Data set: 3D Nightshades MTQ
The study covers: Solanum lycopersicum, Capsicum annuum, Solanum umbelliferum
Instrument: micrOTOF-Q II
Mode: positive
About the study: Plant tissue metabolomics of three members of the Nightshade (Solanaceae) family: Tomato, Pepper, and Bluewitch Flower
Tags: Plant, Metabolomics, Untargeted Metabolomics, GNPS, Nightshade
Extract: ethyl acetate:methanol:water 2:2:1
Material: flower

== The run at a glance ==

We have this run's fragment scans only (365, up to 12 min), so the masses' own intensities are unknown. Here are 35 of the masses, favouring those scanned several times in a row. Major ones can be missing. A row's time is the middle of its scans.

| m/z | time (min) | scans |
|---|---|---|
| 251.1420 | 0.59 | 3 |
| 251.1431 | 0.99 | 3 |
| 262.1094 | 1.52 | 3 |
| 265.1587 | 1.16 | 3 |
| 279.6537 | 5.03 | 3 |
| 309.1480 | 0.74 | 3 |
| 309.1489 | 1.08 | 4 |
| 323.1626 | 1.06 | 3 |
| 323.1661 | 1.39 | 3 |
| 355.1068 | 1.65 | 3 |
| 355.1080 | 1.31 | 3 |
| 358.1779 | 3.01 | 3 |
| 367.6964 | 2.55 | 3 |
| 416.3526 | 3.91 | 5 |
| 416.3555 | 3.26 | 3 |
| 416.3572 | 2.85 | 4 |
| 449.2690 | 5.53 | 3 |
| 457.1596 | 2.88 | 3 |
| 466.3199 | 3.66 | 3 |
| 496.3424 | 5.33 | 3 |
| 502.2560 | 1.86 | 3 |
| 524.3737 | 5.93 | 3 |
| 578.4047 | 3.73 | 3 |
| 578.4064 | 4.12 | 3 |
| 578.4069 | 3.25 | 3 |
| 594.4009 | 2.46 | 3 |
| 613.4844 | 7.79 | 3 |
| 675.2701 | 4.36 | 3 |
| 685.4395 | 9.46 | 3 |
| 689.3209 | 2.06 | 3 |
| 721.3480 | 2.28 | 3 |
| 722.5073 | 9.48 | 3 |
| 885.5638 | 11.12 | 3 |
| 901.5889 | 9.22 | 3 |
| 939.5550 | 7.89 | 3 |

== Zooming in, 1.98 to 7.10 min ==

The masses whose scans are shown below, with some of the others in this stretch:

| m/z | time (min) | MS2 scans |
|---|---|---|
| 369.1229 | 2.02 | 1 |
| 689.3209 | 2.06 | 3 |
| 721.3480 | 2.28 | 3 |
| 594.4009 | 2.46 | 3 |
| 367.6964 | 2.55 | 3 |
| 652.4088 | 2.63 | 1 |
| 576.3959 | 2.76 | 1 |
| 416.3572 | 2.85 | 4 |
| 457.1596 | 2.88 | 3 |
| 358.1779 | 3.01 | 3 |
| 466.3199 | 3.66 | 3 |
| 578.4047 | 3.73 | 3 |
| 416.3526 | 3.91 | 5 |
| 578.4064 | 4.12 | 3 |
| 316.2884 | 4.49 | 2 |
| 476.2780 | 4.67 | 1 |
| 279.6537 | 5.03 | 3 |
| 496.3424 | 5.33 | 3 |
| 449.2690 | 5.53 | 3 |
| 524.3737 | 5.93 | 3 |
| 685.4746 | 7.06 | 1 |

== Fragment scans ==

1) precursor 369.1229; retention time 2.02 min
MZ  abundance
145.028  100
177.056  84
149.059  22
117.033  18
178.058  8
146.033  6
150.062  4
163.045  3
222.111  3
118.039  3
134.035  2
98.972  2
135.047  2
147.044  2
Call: [M+H]+ of C17H20O9; best candidate, uncertain: 3-O-Feruloylquinic acid, COc1cc(C=CC(=O)OC2CC(O)(C(=O)O)CC(O)C2O)ccc1O. Confidence 0.66. Likely class: Organooxygen compounds.
Assigned peaks: 117.033 C8H5O+; 145.028 C9H5O2+; 149.059 C9H9O2+; 177.056 C10H9O3+
Ranked candidates for C17H20O9 [M+H]+: 3-O-Feruloylquinic acid, COc1cc(C=CC(=O)OC2CC(O)(C(=O)O)CC(O)C2O)ccc1O (0.66); COc1ccc(C=CC(=O)OC2CC(O)(C(=O)O)CC(O)C2O)cc1O (0.08); 4-Feruloylquinic acid, COc1cc(C=CC(=O)OC2C(O)CC(O)(C(=O)O)CC2O)ccc1O (0.04); other (0.22)

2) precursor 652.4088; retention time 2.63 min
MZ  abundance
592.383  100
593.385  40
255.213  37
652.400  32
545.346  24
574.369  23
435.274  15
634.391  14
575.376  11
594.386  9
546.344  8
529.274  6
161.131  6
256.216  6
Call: Ion C35H58NO10+, likely [M+H]+ of C35H57NO10; structure open. Confidence 0.85.
Assigned peaks: 161.131 C12H17+; 255.213 C19H27+; 435.274 C25H39O6+; 545.346 C32H49O7+; 546.344 C31H48NO7+; 574.369 C33H52NO7+ (C2H6O3 lost); 575.376 C30H55O10+ (C5H3N lost); 592.383 C33H54NO8+ (C2H4O2 lost); 634.391 C35H56NO9+ (H2O lost); 652.400 C35H58NO10+ precursor
Ranked candidates for C35H57NO10 [M+H]+: CC(=O)OC1CC(CO)CNC12OC1CC3C4CCC5CC(OC6OC(CO)C(O)C(O)C6O)CCC5(C)C4CCC3(C)C1C2C (in silico) (0.21); other (0.79)

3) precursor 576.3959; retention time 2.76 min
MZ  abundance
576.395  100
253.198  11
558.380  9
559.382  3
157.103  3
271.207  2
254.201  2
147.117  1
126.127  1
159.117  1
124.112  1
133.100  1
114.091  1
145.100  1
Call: Tentatively 3beta-{O-glucopyranosyloxy}-22alphaN-spirosol-5-ene, CC1CCC2(NC1)OC1CC3C4CC=C5CC(OC6OC(CO)C(O)C(O)C6O)CCC5(C)C4CCC3(C)C1C2C or a related isomer (C33H53NO7, [M+H]+). Confidence 0.57. Likely class: Steroids and steroid derivatives.
Assigned peaks: 114.091 C6H12NO+; 124.112 C8H14N+; 126.127 C8H16N+; 133.100 C10H13+; 145.100 C11H13+; 147.117 C11H15+; 157.103 C12H13+; 159.117 C12H15+; 253.198 C19H25+; 271.207 C19H27O+; 558.380 C33H52NO6+ (H2O lost); 576.395 C33H54NO7+ precursor

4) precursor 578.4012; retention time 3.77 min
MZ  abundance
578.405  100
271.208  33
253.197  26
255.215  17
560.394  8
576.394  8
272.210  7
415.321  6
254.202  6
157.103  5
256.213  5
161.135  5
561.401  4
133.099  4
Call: Ion C33H56NO7+, likely [M+H]+ of C33H55NO7; structure open. A better scan would help confirm this. Confidence 0.75.
Assigned peaks: 157.103 C12H13+; 253.197 C19H25+; 271.208 C19H27O+; 415.321 C27H43O3+; 560.394 C33H54NO6+ (H2O lost); 578.405 C33H56NO7+ precursor
Ranked candidates for C33H55NO7 [M+H]+: CC1CCC2(NC1)OC1CC3C4CCC5CC(OC6OC(CO)C(O)C(O)C6O)CCC5(C)C4CCC3(C)C1C2C (0.40); other (0.60)

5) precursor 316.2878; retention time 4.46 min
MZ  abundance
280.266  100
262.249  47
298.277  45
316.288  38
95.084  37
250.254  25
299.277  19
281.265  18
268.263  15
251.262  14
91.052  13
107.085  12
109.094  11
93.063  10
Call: Tentative composition C18H38NO3+. Confidence 0.80.
Assigned peaks: 95.084 C7H11+; 107.085 C8H11+; 250.254 C17H32N+; 268.263 C17H34NO+ (CH4O2 lost); 280.266 C18H34NO+ (2 H2O lost); 298.277 C18H36NO2+ (H2O lost); 316.288 C18H38NO3+ precursor

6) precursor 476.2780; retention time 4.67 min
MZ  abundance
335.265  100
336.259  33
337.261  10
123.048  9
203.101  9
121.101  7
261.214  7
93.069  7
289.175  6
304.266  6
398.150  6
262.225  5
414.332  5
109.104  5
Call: Composition C23H43NO7P+; not identified further.

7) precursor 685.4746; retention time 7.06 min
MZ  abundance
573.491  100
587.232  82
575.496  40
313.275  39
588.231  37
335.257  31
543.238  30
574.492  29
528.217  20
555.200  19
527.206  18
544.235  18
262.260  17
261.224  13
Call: Tentative composition C38H70O8P+. A better scan would help confirm this. Much of the strong signal is not assigned to this ion.

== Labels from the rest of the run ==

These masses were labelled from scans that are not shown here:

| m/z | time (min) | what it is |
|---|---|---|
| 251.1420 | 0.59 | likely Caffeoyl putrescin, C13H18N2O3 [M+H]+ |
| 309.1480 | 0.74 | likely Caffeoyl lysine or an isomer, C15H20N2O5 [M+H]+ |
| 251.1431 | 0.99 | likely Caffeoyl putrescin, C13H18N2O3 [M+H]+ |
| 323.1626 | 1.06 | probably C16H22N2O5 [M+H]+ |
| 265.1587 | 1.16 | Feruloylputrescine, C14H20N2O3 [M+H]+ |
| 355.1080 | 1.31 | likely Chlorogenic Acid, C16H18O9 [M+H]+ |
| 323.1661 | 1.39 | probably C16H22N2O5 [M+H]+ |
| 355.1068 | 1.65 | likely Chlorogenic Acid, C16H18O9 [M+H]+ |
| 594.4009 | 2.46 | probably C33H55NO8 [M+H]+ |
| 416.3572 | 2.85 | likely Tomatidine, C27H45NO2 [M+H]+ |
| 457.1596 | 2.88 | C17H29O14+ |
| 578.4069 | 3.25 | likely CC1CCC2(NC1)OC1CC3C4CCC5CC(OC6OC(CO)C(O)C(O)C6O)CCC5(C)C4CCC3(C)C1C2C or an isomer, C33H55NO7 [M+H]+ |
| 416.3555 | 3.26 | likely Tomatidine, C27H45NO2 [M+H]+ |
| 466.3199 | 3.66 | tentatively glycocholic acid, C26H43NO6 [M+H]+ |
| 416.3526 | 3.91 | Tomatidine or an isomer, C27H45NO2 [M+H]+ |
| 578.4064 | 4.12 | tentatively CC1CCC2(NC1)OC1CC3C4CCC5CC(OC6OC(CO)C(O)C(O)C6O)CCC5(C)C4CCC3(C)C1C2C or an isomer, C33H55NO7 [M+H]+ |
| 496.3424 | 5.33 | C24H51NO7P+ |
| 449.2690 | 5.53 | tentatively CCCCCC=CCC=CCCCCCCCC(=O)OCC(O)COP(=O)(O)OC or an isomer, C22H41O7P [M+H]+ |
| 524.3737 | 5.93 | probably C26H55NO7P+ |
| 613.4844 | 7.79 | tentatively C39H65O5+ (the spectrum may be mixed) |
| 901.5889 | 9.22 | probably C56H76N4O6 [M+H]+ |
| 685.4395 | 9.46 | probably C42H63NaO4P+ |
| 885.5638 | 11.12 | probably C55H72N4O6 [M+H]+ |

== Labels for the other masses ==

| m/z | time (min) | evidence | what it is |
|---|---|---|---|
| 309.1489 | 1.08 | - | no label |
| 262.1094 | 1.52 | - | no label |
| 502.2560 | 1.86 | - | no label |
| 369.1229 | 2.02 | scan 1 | tentatively 3-O-Feruloylquinic acid, C17H20O9 [M+H]+ |
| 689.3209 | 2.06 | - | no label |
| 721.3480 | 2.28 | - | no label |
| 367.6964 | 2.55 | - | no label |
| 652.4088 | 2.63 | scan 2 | probably C35H57NO10 [M+H]+ |
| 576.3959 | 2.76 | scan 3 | tentatively 3beta-{O-glucopyranosyloxy}-22alphaN-spirosol-5-ene or an isomer, C33H53NO7 [M+H]+ |
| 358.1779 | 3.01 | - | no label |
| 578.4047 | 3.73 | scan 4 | probably C33H55NO7 [M+H]+ |
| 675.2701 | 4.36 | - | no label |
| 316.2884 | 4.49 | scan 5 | tentatively C18H38NO3+ |
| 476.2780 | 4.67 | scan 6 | probably C23H43NO7P+ |
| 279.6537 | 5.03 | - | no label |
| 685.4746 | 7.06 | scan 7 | tentatively C38H70O8P+ (the spectrum may be mixed) |
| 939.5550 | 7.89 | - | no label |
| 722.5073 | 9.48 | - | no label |